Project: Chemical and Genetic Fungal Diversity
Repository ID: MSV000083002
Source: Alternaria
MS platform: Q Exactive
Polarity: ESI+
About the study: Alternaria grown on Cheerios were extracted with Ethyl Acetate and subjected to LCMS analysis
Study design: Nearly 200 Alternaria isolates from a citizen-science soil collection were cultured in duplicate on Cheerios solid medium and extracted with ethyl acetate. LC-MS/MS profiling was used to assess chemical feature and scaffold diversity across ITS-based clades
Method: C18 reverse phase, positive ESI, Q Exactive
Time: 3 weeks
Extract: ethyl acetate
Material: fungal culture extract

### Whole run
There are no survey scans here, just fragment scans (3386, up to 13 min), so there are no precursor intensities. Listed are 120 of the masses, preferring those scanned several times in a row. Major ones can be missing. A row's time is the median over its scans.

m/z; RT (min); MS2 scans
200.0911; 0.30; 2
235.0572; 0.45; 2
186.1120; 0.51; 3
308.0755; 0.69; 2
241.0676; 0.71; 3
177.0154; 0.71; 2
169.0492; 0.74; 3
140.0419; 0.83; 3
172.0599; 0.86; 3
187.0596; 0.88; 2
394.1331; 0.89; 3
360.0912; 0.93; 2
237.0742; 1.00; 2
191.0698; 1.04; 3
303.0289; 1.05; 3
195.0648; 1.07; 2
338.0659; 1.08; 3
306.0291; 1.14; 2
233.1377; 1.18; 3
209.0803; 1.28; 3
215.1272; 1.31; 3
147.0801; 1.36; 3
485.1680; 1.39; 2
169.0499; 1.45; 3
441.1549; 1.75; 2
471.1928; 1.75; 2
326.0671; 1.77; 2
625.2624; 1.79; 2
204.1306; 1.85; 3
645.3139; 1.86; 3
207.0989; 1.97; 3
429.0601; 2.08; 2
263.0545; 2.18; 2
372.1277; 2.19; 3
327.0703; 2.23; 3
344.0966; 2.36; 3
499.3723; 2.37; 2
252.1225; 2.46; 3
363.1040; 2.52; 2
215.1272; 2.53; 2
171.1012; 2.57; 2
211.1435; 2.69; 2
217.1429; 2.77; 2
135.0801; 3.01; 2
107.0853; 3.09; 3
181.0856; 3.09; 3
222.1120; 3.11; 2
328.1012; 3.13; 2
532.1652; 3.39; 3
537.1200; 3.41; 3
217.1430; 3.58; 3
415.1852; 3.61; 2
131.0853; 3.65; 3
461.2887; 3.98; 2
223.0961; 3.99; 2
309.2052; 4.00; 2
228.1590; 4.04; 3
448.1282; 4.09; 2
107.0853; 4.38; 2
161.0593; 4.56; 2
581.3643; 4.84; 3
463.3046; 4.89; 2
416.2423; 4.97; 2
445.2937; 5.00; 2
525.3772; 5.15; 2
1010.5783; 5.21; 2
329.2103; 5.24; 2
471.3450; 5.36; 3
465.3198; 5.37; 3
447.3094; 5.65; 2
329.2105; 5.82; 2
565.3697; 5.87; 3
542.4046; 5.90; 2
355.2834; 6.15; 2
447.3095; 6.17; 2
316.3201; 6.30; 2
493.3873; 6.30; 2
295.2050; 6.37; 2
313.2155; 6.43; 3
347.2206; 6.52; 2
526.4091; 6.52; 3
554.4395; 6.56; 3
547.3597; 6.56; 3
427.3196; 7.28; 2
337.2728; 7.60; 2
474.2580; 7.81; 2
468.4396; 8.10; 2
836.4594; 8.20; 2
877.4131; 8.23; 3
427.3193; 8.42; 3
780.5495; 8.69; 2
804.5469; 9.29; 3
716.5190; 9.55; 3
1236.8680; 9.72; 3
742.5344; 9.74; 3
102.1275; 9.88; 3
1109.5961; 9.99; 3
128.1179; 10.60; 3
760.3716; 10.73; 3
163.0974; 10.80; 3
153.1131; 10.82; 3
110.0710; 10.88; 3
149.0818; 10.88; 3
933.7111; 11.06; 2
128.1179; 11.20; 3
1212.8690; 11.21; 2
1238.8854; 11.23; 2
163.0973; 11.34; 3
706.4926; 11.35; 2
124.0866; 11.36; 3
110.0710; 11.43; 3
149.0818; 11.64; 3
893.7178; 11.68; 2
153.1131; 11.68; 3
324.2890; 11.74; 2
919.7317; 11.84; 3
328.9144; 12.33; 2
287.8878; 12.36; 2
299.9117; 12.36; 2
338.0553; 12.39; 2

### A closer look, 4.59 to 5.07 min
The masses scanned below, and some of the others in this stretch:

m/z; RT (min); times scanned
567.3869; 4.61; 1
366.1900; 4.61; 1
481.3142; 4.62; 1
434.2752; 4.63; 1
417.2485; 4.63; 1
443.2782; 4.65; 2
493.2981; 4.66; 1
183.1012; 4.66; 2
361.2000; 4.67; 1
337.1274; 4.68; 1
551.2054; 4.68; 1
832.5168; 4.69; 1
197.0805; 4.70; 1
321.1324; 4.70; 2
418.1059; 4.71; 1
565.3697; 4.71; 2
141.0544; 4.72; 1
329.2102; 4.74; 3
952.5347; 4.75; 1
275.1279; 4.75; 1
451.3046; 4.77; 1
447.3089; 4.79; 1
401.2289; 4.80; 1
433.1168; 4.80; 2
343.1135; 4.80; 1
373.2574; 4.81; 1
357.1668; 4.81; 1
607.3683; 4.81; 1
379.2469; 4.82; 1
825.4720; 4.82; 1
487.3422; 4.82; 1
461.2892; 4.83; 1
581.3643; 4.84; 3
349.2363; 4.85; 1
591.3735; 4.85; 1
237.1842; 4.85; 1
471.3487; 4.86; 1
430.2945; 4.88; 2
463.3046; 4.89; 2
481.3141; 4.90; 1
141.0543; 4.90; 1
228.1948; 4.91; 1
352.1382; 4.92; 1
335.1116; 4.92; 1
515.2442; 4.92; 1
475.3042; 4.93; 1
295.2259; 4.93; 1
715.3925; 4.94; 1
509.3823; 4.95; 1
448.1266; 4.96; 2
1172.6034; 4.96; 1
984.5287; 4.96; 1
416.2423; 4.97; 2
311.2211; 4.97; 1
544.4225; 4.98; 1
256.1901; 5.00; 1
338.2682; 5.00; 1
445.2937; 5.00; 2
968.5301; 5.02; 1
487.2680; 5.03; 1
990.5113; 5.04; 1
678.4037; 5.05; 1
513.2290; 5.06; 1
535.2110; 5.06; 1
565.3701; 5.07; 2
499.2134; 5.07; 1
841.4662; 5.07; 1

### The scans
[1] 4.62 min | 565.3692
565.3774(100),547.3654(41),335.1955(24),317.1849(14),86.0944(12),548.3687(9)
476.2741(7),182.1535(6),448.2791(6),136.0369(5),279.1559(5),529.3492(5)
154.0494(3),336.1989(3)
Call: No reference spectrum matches. Formula: undetermined. Precursor loses 2 H2O to 529.3492. Small ions: 154.0494 C7H8NO3+.

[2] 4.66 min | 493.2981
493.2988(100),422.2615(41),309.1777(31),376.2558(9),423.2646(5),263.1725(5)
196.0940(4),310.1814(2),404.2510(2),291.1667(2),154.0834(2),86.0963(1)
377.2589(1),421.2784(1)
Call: Likely formula C23H42N4O6 ([M+Na]+, ion C23H42N4NaO6+).
Fragment ions: 196.0940 C8H15NNaO3+ | 263.1725 C13H24N2NaO2+ | 309.1777 C14H26N2NaO4+ (loss of C9H16N2O2) | 376.2558 C19H35N3NaO3+ (loss of C4H7NO3) | 404.2510 C20H35N3NaO4+ (loss of C3H7NO2) | 422.2615 C20H37N3NaO5+ (loss of C3H5NO) | 493.2988 C23H42N4NaO6+ precursor

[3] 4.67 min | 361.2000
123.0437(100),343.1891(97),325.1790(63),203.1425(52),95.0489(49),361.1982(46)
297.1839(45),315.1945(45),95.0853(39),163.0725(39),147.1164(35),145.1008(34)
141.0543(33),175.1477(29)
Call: Ion formula C21H29O5+; adduct and structure open. Class: Prenol lipids.
Fragment ions: 95.0489 C6H7O+ | 95.0853 C7H11+ | 123.0437 C7H7O2+ | 141.0543 C7H9O3+ | 145.1008 C11H13+ | 147.1164 C11H15+ | 175.1477 C13H19+ (loss of C8H10O5) | 203.1425 C14H19O+ (loss of C7H10O4) | 297.1839 C20H25O2+ (loss of CH2O2 + H2O) | 315.1945 C20H27O3+ (loss of CH2O2) | 325.1790 C21H25O3+ (loss of 2 H2O) | 343.1891 C21H27O4+ (loss of H2O) | 361.1982 C21H29O5+ precursor

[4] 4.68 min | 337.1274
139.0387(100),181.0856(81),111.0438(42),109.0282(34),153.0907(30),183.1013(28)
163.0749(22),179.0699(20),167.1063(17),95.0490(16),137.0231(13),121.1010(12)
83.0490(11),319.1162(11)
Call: Ion formula C17H21O7+; adduct and structure open.
Fragment ions: 83.0490 C5H7O+ | 95.0490 C6H7O+ | 109.0282 C6H5O2+ | 111.0438 C6H7O2+ | 137.0231 C7H5O3+ | 139.0387 C7H7O3+ (loss of C10H14O4) | 153.0907 C9H13O2+ (loss of C8H8O5) | 163.0749 C10H11O2+ (loss of C7H10O5) | 167.1063 C10H15O2+ (loss of C7H6O5) | 179.0699 C10H11O3+ (loss of C7H10O4) | 181.0856 C10H13O3+ (loss of C7H8O4) | 183.1013 C10H15O3+ (loss of C7H6O4) | 319.1162 C17H19O6+ (loss of H2O)

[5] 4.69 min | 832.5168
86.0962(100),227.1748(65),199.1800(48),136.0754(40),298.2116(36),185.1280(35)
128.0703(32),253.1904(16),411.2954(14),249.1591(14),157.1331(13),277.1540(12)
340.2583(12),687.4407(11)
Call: Tentative composition C42H70N7O10+.
Fragment ions: 86.0962 C5H12N+ | 128.0703 C6H10NO2+ | 136.0754 C8H10NO+ | 157.1331 C8H17N2O+ | 185.1280 C9H17N2O2+ | 199.1800 C11H23N2O+ | 227.1748 C12H23N2O2+ | 249.1591 C14H21N2O2+ | 253.1904 C14H25N2O2+ | 277.1540 C15H21N2O3+ | 298.2116 C15H28N3O3+ | 340.2583 C18H34N3O3+ | 687.4407 C36H59N6O7+ (loss of C6H11NO3)

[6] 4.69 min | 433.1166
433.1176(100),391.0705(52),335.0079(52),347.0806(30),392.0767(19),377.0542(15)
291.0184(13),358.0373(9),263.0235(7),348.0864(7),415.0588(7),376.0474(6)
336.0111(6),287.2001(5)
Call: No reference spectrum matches. Tentative formulas, best first: C19H21N4O6S+ 0.56. Top candidate: [M+H]+ of C19H20N4O6S. If C19H21N4O6S+: peaks explained: 391.0705 C16H15N4O6S+, 377.0542 C15H13N4O6S+, 358.0373 C17H12NO6S+, 347.0806 C15H15N4O4S+, 335.0079 C12H7N4O6S+, 291.0184 C11H7N4O4S+, 263.0235 C10H7N4O3S+. Precursor loses C3H6 to 391.0705, C4H8 to 377.0542.

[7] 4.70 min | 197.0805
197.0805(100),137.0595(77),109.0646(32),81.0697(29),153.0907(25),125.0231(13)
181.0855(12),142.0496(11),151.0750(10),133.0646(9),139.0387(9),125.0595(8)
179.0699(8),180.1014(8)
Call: Likely formula C10H12O4 ([M+H]+, ion C10H13O4+).
Fragment ions: 81.0697 C6H9+ (loss of C4H4O4) | 109.0646 C7H9O+ (loss of C3H4O3) | 125.0231 C6H5O3+ (loss of C4H8O) | 125.0595 C7H9O2+ (loss of C3H4O2) | 133.0646 C9H9O+ (loss of CH2O2 + H2O) | 137.0595 C8H9O2+ (loss of C2H4O2) | 139.0387 C7H7O3+ (loss of C3H6O) | 151.0750 C9H11O2+ (loss of CH2O2) | 153.0907 C9H13O2+ (loss of CO2) | 179.0699 C10H11O3+ (loss of H2O) | 197.0805 C10H13O4+ precursor

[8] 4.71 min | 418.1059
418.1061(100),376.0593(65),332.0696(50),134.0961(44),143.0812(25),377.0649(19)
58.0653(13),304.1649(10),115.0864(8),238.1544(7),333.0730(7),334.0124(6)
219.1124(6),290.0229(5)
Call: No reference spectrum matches. Tentative formulas, best first: C19H20N3O6S+ 0.68. Top candidate: [M+H]+ of C19H19N3O6S. If C19H20N3O6S+: assigned ions: 376.0593 C16H14N3O6S+, 334.0124 C13H8N3O6S+, 332.0696 C15H14N3O4S+, 290.0229 C12H8N3O4S+, 219.1124 C12H15N2O2+, 143.0812 C6H11N2O2+, 134.0961 C9H12N+, 115.0864 C5H11N2O+, 58.0653 C3H8N+. Precursor loses C3H6 to 376.0593.

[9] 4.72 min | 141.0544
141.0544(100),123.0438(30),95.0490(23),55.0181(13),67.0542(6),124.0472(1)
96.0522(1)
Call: Ion formula C7H9O3+; adduct and structure open.
Fragment ions: 55.0181 C3H3O+ (loss of C4H6O2) | 67.0542 C5H7+ (loss of C2H2O3) | 95.0490 C6H7O+ (loss of CH2O2) | 123.0438 C7H7O2+ (loss of H2O) | 141.0544 C7H9O3+ precursor

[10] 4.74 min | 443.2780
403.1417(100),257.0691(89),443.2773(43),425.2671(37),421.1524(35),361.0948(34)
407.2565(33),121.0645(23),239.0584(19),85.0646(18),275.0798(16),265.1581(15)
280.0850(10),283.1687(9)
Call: Ion formula C27H39O5+; adduct and structure open. This scan alone may not settle the call. Some main peaks are unassigned, so the spectrum may be mixed.

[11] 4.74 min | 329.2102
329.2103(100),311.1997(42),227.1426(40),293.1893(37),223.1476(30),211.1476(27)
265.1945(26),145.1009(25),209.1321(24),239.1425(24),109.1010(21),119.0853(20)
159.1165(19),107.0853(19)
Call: Ion formula C21H29O3+; adduct and structure open.
Fragment ions: 107.0853 C8H11+ | 109.1010 C8H13+ | 119.0853 C9H11+ | 145.1009 C11H13+ (loss of C10H16O3) | 159.1165 C12H15+ (loss of C9H14O3) | 209.1321 C16H17+ (loss of C5H12O3) | 211.1476 C16H19+ (loss of C5H10O3) | 223.1476 C17H19+ (loss of C4H10O3) | 227.1426 C16H19O+ (loss of C5H10O2) | 239.1425 C17H19O+ (loss of C4H10O2) | 265.1945 C20H25+ (loss of CH2O2 + H2O) | 293.1893 C21H25O+ (loss of 2 H2O) | 311.1997 C21H27O2+ (loss of H2O) | 329.2103 C21H29O3+ precursor

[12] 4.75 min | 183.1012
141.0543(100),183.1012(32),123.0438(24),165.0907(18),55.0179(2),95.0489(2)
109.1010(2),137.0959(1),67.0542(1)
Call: Ion formula C10H15O3+; adduct and structure open.
Fragment ions: 123.0438 C7H7O2+ (loss of C3H8O) | 141.0543 C7H9O3+ (loss of C3H6) | 165.0907 C10H13O2+ (loss of H2O) | 183.1012 C10H15O3+ precursor

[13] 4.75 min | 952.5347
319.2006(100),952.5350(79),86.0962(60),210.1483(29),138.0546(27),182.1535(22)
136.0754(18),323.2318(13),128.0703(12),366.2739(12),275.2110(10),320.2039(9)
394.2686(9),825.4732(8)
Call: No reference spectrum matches. Formula: undetermined. Small ions: 138.0546 C7H8NO2+, 136.0754 C8H10NO+, 128.0703 C6H10NO2+, 86.0962 C5H12N+.

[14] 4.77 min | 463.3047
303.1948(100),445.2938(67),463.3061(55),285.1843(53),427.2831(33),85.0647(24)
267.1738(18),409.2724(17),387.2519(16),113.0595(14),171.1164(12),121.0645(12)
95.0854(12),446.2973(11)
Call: Ion formula C27H43O6+; adduct and structure open.
Fragment ions: 85.0647 C5H9O+ | 95.0854 C7H11+ | 113.0595 C6H9O2+ | 121.0645 C8H9O+ | 171.1164 C13H15+ | 285.1843 C19H25O2+ (loss of C8H18O4) | 303.1948 C19H27O3+ (loss of C8H16O3) | 387.2519 C24H35O4+ (loss of C3H8O2) | 409.2724 C27H37O3+ (loss of 3 H2O) | 427.2831 C27H39O4+ (loss of 2 H2O) | 445.2938 C27H41O5+ (loss of H2O) | 463.3061 C27H43O6+ precursor

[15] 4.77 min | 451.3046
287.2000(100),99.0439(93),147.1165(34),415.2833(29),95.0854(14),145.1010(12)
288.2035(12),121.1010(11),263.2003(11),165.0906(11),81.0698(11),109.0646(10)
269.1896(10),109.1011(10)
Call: Tentative composition C26H43O6+.
Fragment ions: 81.0698 C6H9+ | 95.0854 C7H11+ | 99.0439 C5H7O2+ | 109.0646 C7H9O+ | 109.1011 C8H13+ | 145.1010 C11H13+ | 147.1165 C11H15+ | 165.0906 C10H13O2+ | 263.2003 C17H27O2+ (loss of C9H16O4) | 287.2000 C19H27O2+ (loss of C7H16O4) | 415.2833 C26H39O4+ (loss of 2 H2O)

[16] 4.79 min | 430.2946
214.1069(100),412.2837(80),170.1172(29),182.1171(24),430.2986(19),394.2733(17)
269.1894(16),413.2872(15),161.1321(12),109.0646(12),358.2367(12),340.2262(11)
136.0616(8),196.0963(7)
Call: Level 2: C26H39NO4 | [M+H]+ | CCC(C)c1c(O)c(C(=O)C2C3C(C)CC(C)CC3C=CC2C2(C)OC2C)c(O)n1C.
Fragment ions: 161.1321 C12H17+ | 170.1172 C9H16NO2+ (*c1c(O)c(C(C)CC)n(C)c1O) | 182.1171 C10H16NO2+ | 196.0963 C10H14NO3+ (*C(=O)c1c(O)c(C(C)CC)n(C)c1O) | 214.1069 C10H16NO4+ | 340.2262 C22H30NO2+ (loss of C4H10O2) | 358.2367 C22H32NO3+ (*C1C=CC2CC(C)CC(C)C2C1C(=O)c1c(O)c(C(C)CC)n(C)c1O) | 394.2733 C26H36NO2+ (loss of 2 H2O) | 412.2837 C26H38NO3+ (loss of H2O) | 430.2986 C26H40NO4+ precursor

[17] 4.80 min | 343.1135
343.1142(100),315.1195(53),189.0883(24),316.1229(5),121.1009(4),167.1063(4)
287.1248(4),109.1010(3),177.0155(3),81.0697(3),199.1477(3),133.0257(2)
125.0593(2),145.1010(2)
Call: Likely formula C17H20O6 ([M+Na]+, ion C17H20NaO6+).
Fragment ions: 81.0697 C6H9+ | 109.1010 C8H13+ | 125.0593 C7H9O2+ | 133.0257 C6H6NaO2+ | 145.1010 C11H13+ (loss of C6H7NaO6) | 167.1063 C10H15O2+ (loss of C7H5NaO4) | 177.0155 C7H6NaO4+ (loss of C10H14O2) | 189.0883 C10H14NaO2+ (loss of C7H6O4) | 287.1248 C15H20NaO4+ (loss of C2O2) | 315.1195 C16H20NaO5+ (loss of CO) | 343.1142 C17H20NaO6+ precursor

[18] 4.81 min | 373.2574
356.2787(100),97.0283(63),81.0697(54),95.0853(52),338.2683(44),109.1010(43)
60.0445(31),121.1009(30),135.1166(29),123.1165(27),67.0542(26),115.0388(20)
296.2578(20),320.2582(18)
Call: Likely formula C20H36O6 ([M+H]+, ion C20H37O6+).
Fragment ions: 67.0542 C5H7+ | 81.0697 C6H9+ | 95.0853 C7H11+ | 97.0283 C5H5O2+ | 109.1010 C8H13+ | 115.0388 C5H7O3+ | 123.1165 C9H15+ | 135.1166 C10H15+

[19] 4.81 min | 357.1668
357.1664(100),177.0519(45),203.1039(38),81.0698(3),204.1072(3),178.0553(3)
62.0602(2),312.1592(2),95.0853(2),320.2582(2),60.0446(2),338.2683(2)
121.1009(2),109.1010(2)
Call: Likely formula C19H26O5 ([M+Na]+, ion C19H26NaO5+).
Fragment ions: 81.0698 C6H9+ | 95.0853 C7H11+ | 177.0519 C8H10NaO3+ (loss of C11H16O2) | 203.1039 C11H16NaO2+ (loss of C8H10O3) | 357.1664 C19H26NaO5+ precursor

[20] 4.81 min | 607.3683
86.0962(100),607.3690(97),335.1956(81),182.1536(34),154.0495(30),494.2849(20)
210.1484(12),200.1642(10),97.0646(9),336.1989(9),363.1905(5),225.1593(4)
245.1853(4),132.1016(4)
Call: Likely formula C31H50N4O8 ([M+H]+, ion C31H51N4O8+).
Fragment ions: 86.0962 C5H12N+ | 97.0646 C6H9O+ | 154.0495 C7H8NO3+ | 182.1536 C11H20NO+ | 200.1642 C11H22NO2+ | 210.1484 C12H20NO2+ | 225.1593 C12H21N2O2+ | 245.1853 C12H25N2O3+ | 335.1956 C18H27N2O4+ | 363.1905 C19H27N2O5+ | 494.2849 C25H40N3O7+ (loss of C6H11NO) | 607.3690 C31H51N4O8+ precursor

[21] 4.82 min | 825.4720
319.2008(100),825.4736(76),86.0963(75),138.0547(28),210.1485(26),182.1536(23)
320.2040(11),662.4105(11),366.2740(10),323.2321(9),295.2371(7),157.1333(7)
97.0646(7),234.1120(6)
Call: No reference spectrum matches. Formula: undetermined. Small ions: 157.1333 C8H17N2O+, 138.0547 C7H8NO2+, 97.0646 C6H9O+, 86.0963 C5H12N+.

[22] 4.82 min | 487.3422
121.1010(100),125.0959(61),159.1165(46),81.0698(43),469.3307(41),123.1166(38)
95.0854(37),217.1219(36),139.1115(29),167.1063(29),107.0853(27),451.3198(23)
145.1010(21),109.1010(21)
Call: Ion formula C30H47O5+; adduct and structure open. Class: Prenol lipids.
Fragment ions: 81.0698 C6H9+ | 95.0854 C7H11+ | 107.0853 C8H11+ | 109.1010 C8H13+ | 123.1166 C9H15+ | 125.0959 C8H13O+ | 139.1115 C9H15O+ | 145.1010 C11H13+ | 159.1165 C12H15+ | 167.1063 C10H15O2+ | 217.1219 C14H17O2+ | 451.3198 C30H43O3+ (loss of 2 H2O) | 469.3307 C30H45O4+ (loss of H2O)

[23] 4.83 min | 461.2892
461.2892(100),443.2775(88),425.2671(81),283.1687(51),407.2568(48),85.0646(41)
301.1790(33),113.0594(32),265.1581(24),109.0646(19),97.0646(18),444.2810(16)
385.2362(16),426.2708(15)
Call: Ion formula C27H41O6+; adduct and structure open.
Fragment ions: 85.0646 C5H9O+ | 97.0646 C6H9O+ | 109.0646 C7H9O+ | 113.0594 C6H9O2+ | 283.1687 C19H23O2+ (loss of C8H18O4) | 301.1790 C19H25O3+ (loss of C8H16O3) | 385.2362 C24H33O4+ (loss of C3H8O2) | 407.2568 C27H35O3+ (loss of 3 H2O) | 425.2671 C27H37O4+ (loss of 2 H2O) | 443.2775 C27H39O5+ (loss of H2O) | 461.2892 C27H41O6+ precursor

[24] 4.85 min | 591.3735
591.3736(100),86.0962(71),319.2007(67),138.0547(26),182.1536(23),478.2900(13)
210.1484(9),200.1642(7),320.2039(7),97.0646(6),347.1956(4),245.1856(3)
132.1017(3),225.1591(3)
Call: Likely formula C31H50N4O7 ([M+H]+, ion C31H51N4O7+).
Fragment ions: 86.0962 C5H12N+ | 97.0646 C6H9O+ | 132.1017 C6H14NO2+ | 138.0547 C7H8NO2+ | 182.1536 C11H20NO+ | 200.1642 C11H22NO2+ | 210.1484 C12H20NO2+ | 245.1856 C12H25N2O3+ | 319.2007 C18H27N2O3+ | 347.1956 C19H27N2O4+ | 478.2900 C25H40N3O6+ (loss of C6H11NO) | 591.3736 C31H51N4O7+ precursor

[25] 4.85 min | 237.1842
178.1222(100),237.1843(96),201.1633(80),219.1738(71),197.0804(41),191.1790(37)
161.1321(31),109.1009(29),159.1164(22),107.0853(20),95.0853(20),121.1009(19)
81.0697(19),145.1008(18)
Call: Likely formula C15H24O2 ([M+H]+, ion C15H25O2+).
Fragment ions: 81.0697 C6H9+ (loss of C9H16O2) | 95.0853 C7H11+ (loss of C8H14O2) | 107.0853 C8H11+ (loss of C7H14O2) | 109.1009 C8H13+ (loss of C7H12O2) | 159.1164 C12H15+ | 161.1321 C12H17+ (loss of C3H8O2) | 191.1790 C14H23+ (loss of CH2O2) | 201.1633 C15H21+ (loss of 2 H2O) | 219.1738 C15H23O+ (loss of H2O) | 237.1843 C15H25O2+ precursor
Chance of each structure for C15H24O2 [M+H]+: Epilubimin, C=C(C)C1CCC2(C1)C(C)CC(O)CC2C=O, p=0.14 | CC(C)=CCCC(C)C12CCC3(C)OC3C1O2, p=0.04 | CC(C)=CCCC(C)C12C=CC(C)(CC1)OO2, p=0.03 | something else, p=0.79

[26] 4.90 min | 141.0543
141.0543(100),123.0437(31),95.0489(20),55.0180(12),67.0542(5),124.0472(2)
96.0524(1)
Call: Ion formula C7H9O3+; adduct and structure open.
Fragment ions: 55.0180 C3H3O+ (loss of C4H6O2) | 67.0542 C5H7+ (loss of C2H2O3) | 95.0489 C6H7O+ (loss of CH2O2) | 123.0437 C7H7O2+ (loss of H2O) | 141.0543 C7H9O3+ precursor

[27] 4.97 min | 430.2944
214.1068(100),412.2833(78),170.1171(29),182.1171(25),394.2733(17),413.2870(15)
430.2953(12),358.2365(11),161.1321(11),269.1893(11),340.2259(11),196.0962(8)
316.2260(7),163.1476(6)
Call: Level 2: C26H39NO4 | [M+H]+ | CCC(C)c1c(O)c(C(=O)C2C3C(C)CC(C)CC3C=CC2C2(C)OC2C)c(O)n1C Isomers are not excluded.
Fragment ions: 161.1321 C12H17+ | 163.1476 C12H19+ | 170.1171 C9H16NO2+ (*c1c(O)c(C(C)CC)n(C)c1O) | 182.1171 C10H16NO2+ | 196.0962 C10H14NO3+ (*C(=O)c1c(O)c(C(C)CC)n(C)c1O) | 214.1068 C10H16NO4+ | 316.2260 C20H30NO2+ (loss of C6H10O2) | 340.2259 C22H30NO2+ (loss of C4H10O2) | 358.2365 C22H32NO3+ (*C1C=CC2CC(C)CC(C)C2C1C(=O)c1c(O)c(C(C)CC)n(C)c1O) | 394.2733 C26H36NO2+ (loss of 2 H2O) | 412.2833 C26H38NO3+ (loss of H2O) | 430.2953 C26H40NO4+ precursor

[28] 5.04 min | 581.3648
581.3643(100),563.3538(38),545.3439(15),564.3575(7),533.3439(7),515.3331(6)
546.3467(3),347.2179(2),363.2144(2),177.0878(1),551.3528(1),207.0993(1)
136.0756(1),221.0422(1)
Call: Likely formula C30H54O9 ([M+Na]+, ion C30H54NaO9+).
Fragment ions: 347.2179 C19H32NaO4+ | 363.2144 C19H32NaO5+ | 533.3439 C29H50NaO7+ (loss of CH4O2) | 563.3538 C30H52NaO8+ (loss of H2O) | 581.3643 C30H54NaO9+ precursor

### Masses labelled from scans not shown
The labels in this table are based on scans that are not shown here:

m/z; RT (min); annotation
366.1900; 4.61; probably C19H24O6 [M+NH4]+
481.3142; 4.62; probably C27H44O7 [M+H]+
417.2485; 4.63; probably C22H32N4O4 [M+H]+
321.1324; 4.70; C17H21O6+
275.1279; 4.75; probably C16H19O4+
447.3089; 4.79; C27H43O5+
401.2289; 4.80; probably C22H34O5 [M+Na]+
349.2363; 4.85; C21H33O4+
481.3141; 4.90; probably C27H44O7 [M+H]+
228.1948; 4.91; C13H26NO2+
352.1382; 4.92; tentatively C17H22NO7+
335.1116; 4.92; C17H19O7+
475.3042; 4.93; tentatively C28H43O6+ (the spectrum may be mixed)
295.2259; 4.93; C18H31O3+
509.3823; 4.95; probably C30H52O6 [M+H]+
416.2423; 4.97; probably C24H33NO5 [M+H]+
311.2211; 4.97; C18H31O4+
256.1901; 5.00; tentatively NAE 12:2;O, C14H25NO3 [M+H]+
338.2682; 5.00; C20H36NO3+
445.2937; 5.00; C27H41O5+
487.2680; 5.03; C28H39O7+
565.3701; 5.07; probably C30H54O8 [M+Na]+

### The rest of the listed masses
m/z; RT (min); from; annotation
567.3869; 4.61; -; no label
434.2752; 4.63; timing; probably [M+NH4]+ of the molecule that gives 417.2485 (C22H32N4O4)
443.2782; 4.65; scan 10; probably C27H39O5+ (the spectrum may be mixed)
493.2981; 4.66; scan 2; probably C23H42N4O6 [M+Na]+
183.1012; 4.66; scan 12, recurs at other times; C10H15O3+ (perhaps background, or a peak's tail)
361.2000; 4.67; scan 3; C21H29O5+
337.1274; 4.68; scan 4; C17H21O7+
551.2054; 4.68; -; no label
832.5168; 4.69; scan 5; tentatively C42H70N7O10+
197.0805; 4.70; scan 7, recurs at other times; probably C10H12O4 [M+H]+ (perhaps background, or a peak's tail)
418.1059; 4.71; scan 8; no label
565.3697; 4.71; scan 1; no label
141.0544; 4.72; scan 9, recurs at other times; C7H9O3+ (perhaps background, or a peak's tail)
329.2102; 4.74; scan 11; C21H29O3+
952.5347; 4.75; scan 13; no label
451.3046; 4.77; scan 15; tentatively C26H43O6+
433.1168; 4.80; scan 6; no label
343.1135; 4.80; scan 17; probably C17H20O6 [M+Na]+
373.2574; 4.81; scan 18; probably C20H36O6 [M+H]+
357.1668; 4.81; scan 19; probably C19H26O5 [M+Na]+
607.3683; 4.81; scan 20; probably C31H50N4O8 [M+H]+
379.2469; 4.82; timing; probably [M+H]+ of the molecule that gives 401.2289 (C22H34O5)
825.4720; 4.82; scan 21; no label
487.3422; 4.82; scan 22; C30H47O5+
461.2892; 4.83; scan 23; C27H41O6+
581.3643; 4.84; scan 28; probably C30H54O9 [M+Na]+
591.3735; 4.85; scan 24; probably C31H50N4O7 [M+H]+
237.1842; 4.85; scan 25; probably C15H24O2 [M+H]+
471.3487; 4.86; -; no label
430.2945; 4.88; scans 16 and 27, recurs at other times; putatively CCC(C)c1c(O)c(C(=O)C2C3C(C)CC(C)CC3C=CC2C2(C)OC2C)c(O)n1C, C26H39NO4 [M+H]+ (perhaps background, or a peak's tail)
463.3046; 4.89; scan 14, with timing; probably [M+H-H2O]+ of the molecule that gives 481.3141 (C27H44O7)
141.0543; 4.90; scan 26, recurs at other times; C7H9O3+ (perhaps background, or a peak's tail)
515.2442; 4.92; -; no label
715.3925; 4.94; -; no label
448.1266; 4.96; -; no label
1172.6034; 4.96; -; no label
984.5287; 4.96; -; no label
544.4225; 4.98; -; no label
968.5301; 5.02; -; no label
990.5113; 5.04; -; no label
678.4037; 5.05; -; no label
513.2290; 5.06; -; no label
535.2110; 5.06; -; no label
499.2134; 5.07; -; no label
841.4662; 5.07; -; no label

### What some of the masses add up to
- At 4.63 min, 2 masses probably come from one molecule, C22H32N4O4: 417.2485 [M+H]+ and 434.2752 [M+NH4]+.
- At 4.80 min, 2 masses probably come from one molecule, C22H34O5: 401.2289 [M+Na]+ and 379.2469 [M+H]+.
- At 4.90 min, 2 masses probably come from one molecule, C27H44O7: 481.3141 [M+H]+ and 463.3046 [M+H-H2O]+.